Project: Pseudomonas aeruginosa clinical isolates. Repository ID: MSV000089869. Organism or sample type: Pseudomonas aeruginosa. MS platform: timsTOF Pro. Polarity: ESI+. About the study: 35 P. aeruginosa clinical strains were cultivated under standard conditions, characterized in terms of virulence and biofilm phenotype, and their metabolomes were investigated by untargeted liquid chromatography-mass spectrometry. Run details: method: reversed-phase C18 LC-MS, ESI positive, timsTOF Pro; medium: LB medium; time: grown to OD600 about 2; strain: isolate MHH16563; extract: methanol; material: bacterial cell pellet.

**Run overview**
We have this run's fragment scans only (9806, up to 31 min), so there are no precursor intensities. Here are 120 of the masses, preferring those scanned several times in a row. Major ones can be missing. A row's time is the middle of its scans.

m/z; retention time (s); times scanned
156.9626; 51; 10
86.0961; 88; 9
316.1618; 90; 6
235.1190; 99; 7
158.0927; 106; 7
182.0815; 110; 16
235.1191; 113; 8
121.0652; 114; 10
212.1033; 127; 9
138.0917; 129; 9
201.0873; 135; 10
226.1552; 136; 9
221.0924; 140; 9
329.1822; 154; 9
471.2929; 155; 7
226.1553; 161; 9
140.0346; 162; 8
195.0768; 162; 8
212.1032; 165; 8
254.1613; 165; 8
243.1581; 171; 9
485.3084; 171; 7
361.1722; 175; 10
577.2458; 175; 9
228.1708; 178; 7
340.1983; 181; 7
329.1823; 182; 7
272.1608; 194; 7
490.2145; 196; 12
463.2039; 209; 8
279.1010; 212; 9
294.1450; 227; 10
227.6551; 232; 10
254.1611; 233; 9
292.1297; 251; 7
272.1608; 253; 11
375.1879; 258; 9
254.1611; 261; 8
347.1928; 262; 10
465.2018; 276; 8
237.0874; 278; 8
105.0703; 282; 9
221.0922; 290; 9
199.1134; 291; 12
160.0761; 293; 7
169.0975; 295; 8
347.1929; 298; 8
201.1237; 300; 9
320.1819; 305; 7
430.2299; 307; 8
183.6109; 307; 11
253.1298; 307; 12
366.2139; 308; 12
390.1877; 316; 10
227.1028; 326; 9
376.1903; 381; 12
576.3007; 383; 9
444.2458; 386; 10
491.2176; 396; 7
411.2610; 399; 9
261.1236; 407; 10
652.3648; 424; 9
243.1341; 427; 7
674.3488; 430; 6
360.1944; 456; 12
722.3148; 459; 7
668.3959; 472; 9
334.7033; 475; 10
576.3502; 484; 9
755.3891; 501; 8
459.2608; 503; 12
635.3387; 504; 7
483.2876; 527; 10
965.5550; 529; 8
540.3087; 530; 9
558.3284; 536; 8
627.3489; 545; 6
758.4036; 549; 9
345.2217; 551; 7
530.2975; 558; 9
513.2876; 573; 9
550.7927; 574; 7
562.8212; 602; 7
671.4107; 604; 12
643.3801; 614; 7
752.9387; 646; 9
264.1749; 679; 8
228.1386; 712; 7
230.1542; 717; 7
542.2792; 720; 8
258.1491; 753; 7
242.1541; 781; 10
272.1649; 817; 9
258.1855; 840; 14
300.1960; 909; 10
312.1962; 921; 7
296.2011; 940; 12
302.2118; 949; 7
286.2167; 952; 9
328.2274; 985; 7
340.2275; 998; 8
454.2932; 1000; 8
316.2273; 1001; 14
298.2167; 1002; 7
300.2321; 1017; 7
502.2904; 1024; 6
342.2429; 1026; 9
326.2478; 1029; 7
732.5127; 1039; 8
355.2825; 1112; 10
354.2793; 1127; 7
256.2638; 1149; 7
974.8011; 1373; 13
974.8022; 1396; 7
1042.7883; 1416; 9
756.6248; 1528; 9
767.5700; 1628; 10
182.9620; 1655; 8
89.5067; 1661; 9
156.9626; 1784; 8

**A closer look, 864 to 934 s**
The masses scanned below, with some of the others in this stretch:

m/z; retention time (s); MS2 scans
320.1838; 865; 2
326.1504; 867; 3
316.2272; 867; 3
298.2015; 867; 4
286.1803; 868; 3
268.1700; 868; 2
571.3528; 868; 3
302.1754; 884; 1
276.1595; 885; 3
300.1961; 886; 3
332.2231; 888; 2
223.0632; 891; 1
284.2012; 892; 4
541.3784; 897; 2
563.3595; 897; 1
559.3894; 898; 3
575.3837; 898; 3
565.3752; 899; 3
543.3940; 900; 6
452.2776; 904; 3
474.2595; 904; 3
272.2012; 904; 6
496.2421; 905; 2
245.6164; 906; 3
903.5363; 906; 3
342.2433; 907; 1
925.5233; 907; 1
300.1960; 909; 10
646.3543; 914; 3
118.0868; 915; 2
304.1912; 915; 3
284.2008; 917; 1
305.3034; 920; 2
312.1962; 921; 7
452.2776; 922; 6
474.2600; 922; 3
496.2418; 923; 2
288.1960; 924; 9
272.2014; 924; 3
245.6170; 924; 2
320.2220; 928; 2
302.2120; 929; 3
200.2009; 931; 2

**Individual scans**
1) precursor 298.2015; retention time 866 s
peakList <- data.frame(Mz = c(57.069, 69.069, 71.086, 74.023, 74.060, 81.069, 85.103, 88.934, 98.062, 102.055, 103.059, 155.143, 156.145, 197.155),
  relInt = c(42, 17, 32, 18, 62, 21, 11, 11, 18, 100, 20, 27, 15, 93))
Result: C16H27NO4, seen as [M+H]+; assigned to 3-oxo-C12 homoserine lactone, CCCCCCCCCC(=O)CC(=O)NC1CCOC1=O. Confidence 0.92. Class: Carboxylic acids and derivatives.
Assigned peaks: m/z 197.155 C12H21O2+; m/z 155.143 C10H19O+; m/z 102.055 C4H8NO2+; m/z 81.069 C6H9+; m/z 74.060 C3H8NO+; m/z 71.086 C5H11+; m/z 69.069 C5H9+; m/z 57.069 C4H9+
Ranked candidates for C16H27NO4 [M+H]+: 92% 3-oxo-C12 homoserine lactone, CCCCCCCCCC(=O)CC(=O)NC1CCOC1=O; 8% something else

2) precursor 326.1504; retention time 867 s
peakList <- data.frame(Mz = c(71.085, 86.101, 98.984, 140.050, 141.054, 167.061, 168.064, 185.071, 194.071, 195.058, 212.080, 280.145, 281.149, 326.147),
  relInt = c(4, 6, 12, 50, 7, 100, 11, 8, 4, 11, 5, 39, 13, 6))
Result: Likely formula C18H19N3O3 ([M+H]+, ion C18H20N3O3+). Confidence 0.97.
Assigned peaks: m/z 326.147 precursor; m/z 280.145 C17H18N3O+ loss of CH2O2; m/z 194.071 C12H8N3+; m/z 185.071 C11H9N2O+; m/z 167.061 C11H7N2+; m/z 140.050 C10H6N+; m/z 71.085 C5H11+
Ranked candidates for C18H19N3O3 [M+H]+: 5% CC(C)CC(NC(=O)c1cc2c(cn1)[nH]c1ccccc12)C(=O)O; 5% CCC(C)C(NC(=O)c1cc2c(cn1)[nH]c1ccccc12)C(=O)O; 90% something else

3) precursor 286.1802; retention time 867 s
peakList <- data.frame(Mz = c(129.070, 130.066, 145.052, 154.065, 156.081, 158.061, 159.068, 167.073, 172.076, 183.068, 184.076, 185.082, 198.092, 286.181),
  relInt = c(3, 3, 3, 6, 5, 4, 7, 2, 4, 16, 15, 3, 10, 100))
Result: C18H23NO2, [M+H]+: c1cccc2c1c(O)c(C)c(CC=CCCCCC)[n+]2[O-] or an isomer (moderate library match).
Assigned peaks: m/z 286.181 precursor; m/z 198.092 C13H12NO+ loss of C5H12O; m/z 184.076 C12H10NO+; m/z 183.068 C12H9NO+•; m/z 172.076 C11H10NO+; m/z 159.068 C10H9NO+•; m/z 158.061 C10H8NO+; m/z 156.081 C11H10N+; m/z 145.052 C9H7NO+•; m/z 130.066 C9H8N+

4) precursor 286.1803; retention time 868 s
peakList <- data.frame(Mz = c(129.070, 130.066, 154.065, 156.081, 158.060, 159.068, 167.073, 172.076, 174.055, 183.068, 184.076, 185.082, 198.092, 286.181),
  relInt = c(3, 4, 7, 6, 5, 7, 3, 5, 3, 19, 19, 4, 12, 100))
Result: Level 3: C18H23NO2 | [M+H]+ | CCCCCC=CCc1c(C)c(O)c2ccccc2[n+]1[O-] or isomer.
Assigned peaks: m/z 286.181 precursor; m/z 198.092 C13H12NO+ loss of C5H12O; m/z 184.076 C12H10NO+; m/z 183.068 C12H9NO+•; m/z 174.055 C10H8NO2+; m/z 172.076 C11H10NO+; m/z 159.068 C10H9NO+•; m/z 158.060 C10H8NO+; m/z 156.081 C11H10N+; m/z 130.066 C9H8N+

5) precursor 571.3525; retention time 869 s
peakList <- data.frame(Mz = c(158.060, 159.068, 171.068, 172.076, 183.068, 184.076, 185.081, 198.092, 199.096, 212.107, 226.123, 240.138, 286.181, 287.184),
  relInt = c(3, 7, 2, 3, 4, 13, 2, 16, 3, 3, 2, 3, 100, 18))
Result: Likely formula C18H23NO2 ([2M+H]+, ion C36H47N2O4+). Another ion of the same compound would help confirm this. Confidence 0.70.
Assigned peaks: m/z 286.181 C18H24NO2+; m/z 198.092 C13H12NO+; m/z 184.076 C12H10NO+

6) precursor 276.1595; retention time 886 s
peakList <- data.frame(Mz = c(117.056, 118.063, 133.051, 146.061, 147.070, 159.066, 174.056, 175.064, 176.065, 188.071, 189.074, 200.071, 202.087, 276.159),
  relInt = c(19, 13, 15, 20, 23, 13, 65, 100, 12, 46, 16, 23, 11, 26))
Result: Likely formula C16H21NO3 ([M+H]+, ion C16H22NO3+). Confidence 0.83.
Assigned peaks: m/z 276.159 precursor; m/z 202.087 C12H12NO2+ loss of C4H10O; m/z 188.071 C11H10NO2+ loss of C5H12O; m/z 175.064 C10H9NO2+•; m/z 174.056 C10H8NO2+; m/z 146.061 C9H8NO+

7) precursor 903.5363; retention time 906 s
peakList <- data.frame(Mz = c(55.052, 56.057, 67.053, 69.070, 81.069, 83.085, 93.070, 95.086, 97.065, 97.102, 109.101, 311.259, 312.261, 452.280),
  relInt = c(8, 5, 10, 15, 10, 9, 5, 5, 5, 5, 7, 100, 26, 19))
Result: By mass alone: 109.101 C8H13+, 97.065 C6H9O+, 93.070 C7H9+, 69.070 C5H9+.

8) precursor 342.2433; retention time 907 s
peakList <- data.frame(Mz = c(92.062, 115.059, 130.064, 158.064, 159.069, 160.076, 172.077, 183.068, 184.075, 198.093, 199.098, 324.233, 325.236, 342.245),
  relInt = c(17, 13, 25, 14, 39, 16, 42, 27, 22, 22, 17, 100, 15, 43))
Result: The ion is C22H32NO2+.

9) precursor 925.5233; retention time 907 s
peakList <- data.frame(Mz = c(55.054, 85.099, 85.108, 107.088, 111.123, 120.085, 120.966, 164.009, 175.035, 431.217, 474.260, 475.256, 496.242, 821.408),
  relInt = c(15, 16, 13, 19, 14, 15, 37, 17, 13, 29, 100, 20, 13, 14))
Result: By mass alone: 55.054 C4H7+.

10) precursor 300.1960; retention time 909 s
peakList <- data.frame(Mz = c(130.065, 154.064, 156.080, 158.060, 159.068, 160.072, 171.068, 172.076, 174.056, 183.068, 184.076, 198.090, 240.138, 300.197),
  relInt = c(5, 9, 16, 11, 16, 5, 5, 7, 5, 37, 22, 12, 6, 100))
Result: Formula only (level 4): C19H25NO2, [M+H]+.
Assigned peaks: m/z 300.197 precursor; m/z 184.076 C12H10NO+; m/z 183.068 C12H9NO+•; m/z 174.056 C10H8NO2+; m/z 172.076 C11H10NO+; m/z 171.068 C11H9NO+•; m/z 159.068 C10H9NO+•; m/z 158.060 C10H8NO+; m/z 156.080 C11H10N+; m/z 130.065 C9H8N+

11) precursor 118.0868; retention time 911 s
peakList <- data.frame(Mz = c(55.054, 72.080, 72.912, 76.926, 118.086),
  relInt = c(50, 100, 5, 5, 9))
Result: Ion formula probably C5H12NO2+.

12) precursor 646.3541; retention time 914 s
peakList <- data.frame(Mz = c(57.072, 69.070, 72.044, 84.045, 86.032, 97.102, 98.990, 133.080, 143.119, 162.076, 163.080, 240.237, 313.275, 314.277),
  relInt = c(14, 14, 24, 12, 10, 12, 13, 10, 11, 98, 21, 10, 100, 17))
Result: By mass alone: 72.044 C3H6NO+, 69.070 C5H9+.

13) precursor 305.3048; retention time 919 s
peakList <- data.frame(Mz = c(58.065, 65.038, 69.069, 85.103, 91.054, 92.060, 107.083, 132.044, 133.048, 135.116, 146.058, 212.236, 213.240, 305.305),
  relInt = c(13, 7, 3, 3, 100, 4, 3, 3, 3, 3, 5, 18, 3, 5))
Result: Tentatively Benzododecinium, CCCCCCCCCCCC[N+](C)(C)Cc1ccccc1 or a related isomer (C21H38N, [M]+). What was isolated is the M+1 isotope of that ion. Confidence 0.52.

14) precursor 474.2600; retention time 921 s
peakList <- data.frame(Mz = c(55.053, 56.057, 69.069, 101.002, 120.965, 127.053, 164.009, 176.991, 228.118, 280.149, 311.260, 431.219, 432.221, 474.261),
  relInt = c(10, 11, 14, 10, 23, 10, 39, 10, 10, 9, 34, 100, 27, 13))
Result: Probably LPE 16:1, C21H42NO7P, as [M+Na]+. Confidence 0.75.
Assigned peaks: m/z 474.261 precursor; m/z 431.219 C19H37NaO7P+ loss of C2H5N; m/z 311.260 C19H35O3+; m/z 164.009 C2H8NNaO4P+

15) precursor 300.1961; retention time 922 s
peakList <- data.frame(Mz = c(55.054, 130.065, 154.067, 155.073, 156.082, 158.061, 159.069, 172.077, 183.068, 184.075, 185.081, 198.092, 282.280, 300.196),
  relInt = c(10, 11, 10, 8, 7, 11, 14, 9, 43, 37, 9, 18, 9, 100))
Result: By mass alone: 130.065 C9H8N+, 55.054 C4H7+. Possible markers: 130.065 (indole methylene).

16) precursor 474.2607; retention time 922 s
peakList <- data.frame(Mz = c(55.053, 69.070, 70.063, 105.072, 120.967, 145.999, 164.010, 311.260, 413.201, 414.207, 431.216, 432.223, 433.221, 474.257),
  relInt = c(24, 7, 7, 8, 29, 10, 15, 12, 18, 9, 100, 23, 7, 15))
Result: Likely formula C21H42NO7P ([M+Na]+, ion C21H42NNaO7P+). This scan alone may not settle the call. Confidence 0.90.
Assigned peaks: m/z 474.257 precursor; m/z 431.216 C19H37NaO7P+ loss of C2H5N; m/z 311.260 C19H35O3+; m/z 69.070 C5H9+

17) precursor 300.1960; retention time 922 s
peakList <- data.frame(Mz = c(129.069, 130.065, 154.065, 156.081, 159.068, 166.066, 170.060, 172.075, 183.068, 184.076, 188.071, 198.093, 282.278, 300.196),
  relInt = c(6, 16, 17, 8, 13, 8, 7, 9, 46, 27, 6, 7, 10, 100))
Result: Ranked ion formulas (unconfirmed): C19H26NO2+ 0.93. Top candidate: [M+H]+ of C19H25NO2. If C19H26NO2+: assigned product ions: 188.071 C11H10NO2+, 184.076 C12H10NO+, 170.060 C11H8NO+, 156.081 C11H10N+, 154.065 C11H8N+, 130.065 C9H8N+, 129.069 C10H9+.

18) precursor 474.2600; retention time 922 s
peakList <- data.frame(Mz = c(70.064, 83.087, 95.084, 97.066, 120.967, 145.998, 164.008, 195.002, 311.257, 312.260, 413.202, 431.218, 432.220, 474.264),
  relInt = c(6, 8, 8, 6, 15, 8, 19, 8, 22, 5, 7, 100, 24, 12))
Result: Likely formula C21H42NO7P ([M+Na]+, ion C21H42NNaO7P+). This scan alone may not settle the call. Confidence 0.90.
Assigned peaks: m/z 474.264 precursor; m/z 431.218 C19H37NaO7P+ loss of C2H5N; m/z 164.008 C2H8NNaO4P+; m/z 145.998 C2H6NNaO3P+; m/z 97.066 C6H9O+; m/z 83.087 C6H11+

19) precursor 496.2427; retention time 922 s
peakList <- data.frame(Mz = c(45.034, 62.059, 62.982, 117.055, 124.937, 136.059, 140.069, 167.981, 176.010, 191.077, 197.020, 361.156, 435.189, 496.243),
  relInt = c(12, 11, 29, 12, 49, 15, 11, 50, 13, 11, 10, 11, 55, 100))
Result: Elutes with scan 14, and the two masses fit one molecule, C21H42NO7P, as [M+Na]+ there and [M+2Na-H]+ here. Going by this scan only: By mass alone: 117.055 C5H9O3+, 45.034 C2H5O+.

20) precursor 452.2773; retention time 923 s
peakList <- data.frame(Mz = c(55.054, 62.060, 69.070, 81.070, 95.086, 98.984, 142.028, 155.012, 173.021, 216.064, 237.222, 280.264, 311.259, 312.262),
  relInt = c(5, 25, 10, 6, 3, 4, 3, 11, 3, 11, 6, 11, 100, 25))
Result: Comes out with scan 14, and together they fit one molecule, C21H42NO7P, as [M+Na]+ there and [M+H]+ here. LPE 16:1, C21H42NO7P, [M+H]+; lysophosphatidylethanolamine by its class-specific fragments.
Assigned peaks: m/z 311.259 C19H35O3+; m/z 280.264 C18H34NO+; m/z 237.222 C16H29O+; m/z 216.064 C5H15NO6P+; m/z 155.012 C3H8O5P+; m/z 81.070 C6H9+; m/z 69.070 C5H9+; m/z 62.060 C2H8NO+; m/z 55.054 C4H7+

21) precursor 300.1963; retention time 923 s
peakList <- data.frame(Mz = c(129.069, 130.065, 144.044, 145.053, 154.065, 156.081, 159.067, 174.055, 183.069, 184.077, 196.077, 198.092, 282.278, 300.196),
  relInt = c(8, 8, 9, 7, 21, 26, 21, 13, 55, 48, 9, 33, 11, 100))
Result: The ion is C19H26NO2+. This scan alone may not settle the call. Confidence 0.95.
Assigned peaks: m/z 300.196 precursor; m/z 198.092 C13H12NO+; m/z 183.069 C12H9NO+•; m/z 174.055 C10H8NO2+; m/z 159.067 C10H9NO+•; m/z 156.081 C11H10N+; m/z 154.065 C11H8N+; m/z 145.053 C9H7NO+•; m/z 144.044 C9H6NO+; m/z 130.065 C9H8N+; m/z 129.069 C10H9+
Ranked candidates for C19H25NO2 [M+H]+: 6% 2-[(E)-1-hydroxynon-2-enyl]-3-methyl-1H-quinolin-4-one, CCCCCCC=CC(O)c1[nH]c2ccccc2c(=O)c1C; 3% CCCCCCC=CCc1[nH]c2ccccc2c(=O)c1CO (in silico); 3% 1-hydroxy-3-methyl-2-[(E)-non-2-enyl]quinolin-4-one, CCCCCCC=CCc1c(C)c(=O)c2ccccc2n1O; 88% something else

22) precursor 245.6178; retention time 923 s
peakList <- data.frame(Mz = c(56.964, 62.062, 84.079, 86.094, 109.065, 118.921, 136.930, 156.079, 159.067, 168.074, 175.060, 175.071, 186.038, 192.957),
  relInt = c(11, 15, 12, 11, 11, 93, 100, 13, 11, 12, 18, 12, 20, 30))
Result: No annotation.

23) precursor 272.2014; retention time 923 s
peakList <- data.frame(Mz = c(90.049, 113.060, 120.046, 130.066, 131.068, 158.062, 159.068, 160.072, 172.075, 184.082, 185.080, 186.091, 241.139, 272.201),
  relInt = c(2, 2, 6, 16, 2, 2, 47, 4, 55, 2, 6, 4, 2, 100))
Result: Likely formula C18H25NO ([M+H]+, ion C18H26NO+). This scan alone may not settle the call. Confidence 0.78.
Assigned peaks: m/z 272.201 precursor; m/z 172.075 C11H10NO+; m/z 159.068 C10H9NO+•; m/z 130.066 C9H8N+

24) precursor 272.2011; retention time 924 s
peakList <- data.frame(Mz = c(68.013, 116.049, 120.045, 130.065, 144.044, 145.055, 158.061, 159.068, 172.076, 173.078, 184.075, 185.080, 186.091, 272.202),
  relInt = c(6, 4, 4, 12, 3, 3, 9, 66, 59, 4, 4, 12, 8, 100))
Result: [M+H]+ of C18H25NO; best candidate, uncertain: 2-Nonylquinolin-4(1h)-One, CCCCCCCCCc1cc(=O)c2ccccc2[nH]1. Confidence 0.53.
Assigned peaks: m/z 272.202 precursor; m/z 186.091 C12H12NO+ loss of C6H14; m/z 172.076 C11H10NO+; m/z 159.068 C10H9NO+•; m/z 158.061 C10H8NO+; m/z 130.065 C9H8N+; m/z 120.045 C7H6NO+; m/z 116.049 C8H6N+; m/z 68.013 C3H2NO+
Ranked candidates for C18H25NO [M+H]+: 53% 2-Nonylquinolin-4(1h)-One, CCCCCCCCCc1cc(=O)c2ccccc2[nH]1; 4% 3-methyl-2-octyl-1H-quinolin-4-one, CCCCCCCCc1[nH]c2ccccc2c(=O)c1C; 43% something else

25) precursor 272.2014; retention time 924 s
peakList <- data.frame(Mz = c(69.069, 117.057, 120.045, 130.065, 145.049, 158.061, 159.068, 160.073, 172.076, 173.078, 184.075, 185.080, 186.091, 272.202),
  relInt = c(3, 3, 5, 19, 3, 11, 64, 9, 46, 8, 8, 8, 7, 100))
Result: Likely 2-Nonylquinolin-4(1h)-One, CCCCCCCCCc1cc(=O)c2ccccc2[nH]1 (C18H25NO, [M+H]+). Confidence 0.74.
Assigned peaks: m/z 272.202 precursor; m/z 186.091 C12H12NO+ loss of C6H14; m/z 172.076 C11H10NO+; m/z 159.068 C10H9NO+•; m/z 130.065 C9H8N+; m/z 120.045 C7H6NO+
Ranked candidates for C18H25NO [M+H]+: 74% 2-Nonylquinolin-4(1h)-One, CCCCCCCCCc1cc(=O)c2ccccc2[nH]1; 26% something else

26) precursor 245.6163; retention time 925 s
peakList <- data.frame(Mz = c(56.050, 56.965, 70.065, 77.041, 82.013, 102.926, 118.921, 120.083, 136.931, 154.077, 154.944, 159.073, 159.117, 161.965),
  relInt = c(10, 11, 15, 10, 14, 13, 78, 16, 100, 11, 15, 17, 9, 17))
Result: No confident match or formula.

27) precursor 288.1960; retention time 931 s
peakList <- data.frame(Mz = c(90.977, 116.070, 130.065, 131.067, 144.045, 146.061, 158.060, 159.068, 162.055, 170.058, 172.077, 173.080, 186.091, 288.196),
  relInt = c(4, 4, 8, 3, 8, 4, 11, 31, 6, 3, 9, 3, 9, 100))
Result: The ion is C18H26NO2+. This scan alone may not settle the call. Confidence 0.97.
Assigned peaks: m/z 288.196 precursor; m/z 172.077 C11H10NO+; m/z 162.055 C9H8NO2+; m/z 159.068 C10H9NO+•; m/z 158.060 C10H8NO+; m/z 144.045 C9H6NO+; m/z 130.065 C9H8N+

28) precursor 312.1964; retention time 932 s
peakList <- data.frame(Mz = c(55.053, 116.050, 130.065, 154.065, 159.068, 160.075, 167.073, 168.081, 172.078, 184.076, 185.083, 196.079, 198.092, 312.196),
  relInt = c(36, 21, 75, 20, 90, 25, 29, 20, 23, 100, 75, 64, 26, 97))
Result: Ranked ion formulas (unconfirmed): C20H26NO2+ 0.91. Top candidate: [M+H]+ of C20H25NO2. If C20H26NO2+: assigned ions: 198.092 C13H12NO+, 184.076 C12H10NO+, 168.081 C12H10N+, 154.065 C11H8N+, 130.065 C9H8N+, 116.050 C8H6N+.

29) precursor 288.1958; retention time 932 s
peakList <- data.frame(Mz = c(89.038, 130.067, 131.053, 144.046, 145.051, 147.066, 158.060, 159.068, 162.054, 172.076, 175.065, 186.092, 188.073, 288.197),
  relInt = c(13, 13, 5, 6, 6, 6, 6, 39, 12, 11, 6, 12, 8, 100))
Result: The ion is C18H26NO2+. This scan alone may not settle the call. Confidence 0.97.
Assigned peaks: m/z 288.197 precursor; m/z 186.092 C12H12NO+; m/z 172.076 C11H10NO+; m/z 162.054 C9H8NO2+; m/z 159.068 C10H9NO+•; m/z 158.060 C10H8NO+; m/z 144.046 C9H6NO+; m/z 89.038 C7H5+

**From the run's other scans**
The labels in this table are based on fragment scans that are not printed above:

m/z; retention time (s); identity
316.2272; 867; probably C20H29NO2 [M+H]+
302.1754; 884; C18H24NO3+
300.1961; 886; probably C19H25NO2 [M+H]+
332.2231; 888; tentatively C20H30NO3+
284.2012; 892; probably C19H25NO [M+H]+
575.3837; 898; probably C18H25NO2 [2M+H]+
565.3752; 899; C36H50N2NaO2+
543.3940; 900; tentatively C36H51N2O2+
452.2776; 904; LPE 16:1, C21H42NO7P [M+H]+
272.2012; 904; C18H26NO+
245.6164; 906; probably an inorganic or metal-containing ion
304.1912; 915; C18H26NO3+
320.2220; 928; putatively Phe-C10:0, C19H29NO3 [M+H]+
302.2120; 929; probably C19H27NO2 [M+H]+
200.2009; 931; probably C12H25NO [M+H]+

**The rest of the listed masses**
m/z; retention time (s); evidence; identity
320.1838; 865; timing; probably [M+Na]+ of the molecule that gives 298.2015 (3-oxo-C12 homoserine lactone)
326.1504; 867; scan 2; probably C18H19N3O3 [M+H]+
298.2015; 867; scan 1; 3-oxo-C12 homoserine lactone, C16H27NO4 [M+H]+
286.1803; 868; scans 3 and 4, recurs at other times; tentatively CCCCCC=CCc1c(C)c(O)c2ccccc2[n+]1[O-] or an isomer, C18H23NO2 [M+H]+ (perhaps background, or a peak's tail)
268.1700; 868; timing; probably [M+H-H2O]+ of the molecule that gives 571.3528 (C18H23NO2)
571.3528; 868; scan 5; probably C18H23NO2 [2M+H]+
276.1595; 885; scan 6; probably C16H21NO3 [M+H]+
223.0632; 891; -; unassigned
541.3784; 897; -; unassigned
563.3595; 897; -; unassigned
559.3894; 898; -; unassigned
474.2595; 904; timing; probably [M+Na]+ of the molecule that gives 452.2776 (LPE 16:1)
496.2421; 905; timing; probably [M+2Na-H]+ of the molecule that gives 452.2776 (LPE 16:1)
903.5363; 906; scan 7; unassigned
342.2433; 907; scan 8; probably C22H32NO2+
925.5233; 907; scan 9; unassigned
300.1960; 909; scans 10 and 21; probably C19H25NO2 [M+H]+
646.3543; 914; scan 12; unassigned
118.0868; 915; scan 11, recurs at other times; tentatively C5H12NO2+ (perhaps background, or a peak's tail)
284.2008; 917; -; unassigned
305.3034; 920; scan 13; perhaps an isotope peak of C21H38N+
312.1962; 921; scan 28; unassigned
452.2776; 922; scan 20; LPE 16:1, C21H42NO7P [M+H]+
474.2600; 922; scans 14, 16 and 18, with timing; probably [M+Na]+ of the molecule that gives 452.2776 (LPE 16:1)
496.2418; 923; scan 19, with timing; probably [M+2Na-H]+ of the molecule that gives 452.2776 (LPE 16:1)
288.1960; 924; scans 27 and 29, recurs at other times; probably C18H26NO2+ (perhaps background, or a peak's tail)
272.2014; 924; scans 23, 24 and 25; likely 2-Nonylquinolin-4(1h)-One, C18H25NO [M+H]+
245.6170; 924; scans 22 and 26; unassigned

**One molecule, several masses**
- At 867 s, 2 masses probably come from one molecule, 3-oxo-C12 homoserine lactone (C16H27NO4): 298.2015 [M+H]+ and 320.1838 [M+Na]+.
- At 868 s, 2 masses probably come from one molecule, C18H23NO2: 571.3528 [2M+H]+ and 268.1700 [M+H-H2O]+.
- At 904 s, 3 masses probably come from one molecule, LPE 16:1 (C21H42NO7P): 452.2776 [M+H]+, 474.2595 [M+Na]+ and 496.2421 [M+2Na-H]+.
- At 922 s, 3 masses probably come from one molecule, LPE 16:1 (C21H42NO7P): 452.2776 [M+H]+, 474.2600 [M+Na]+ and 496.2418 [M+2Na-H]+.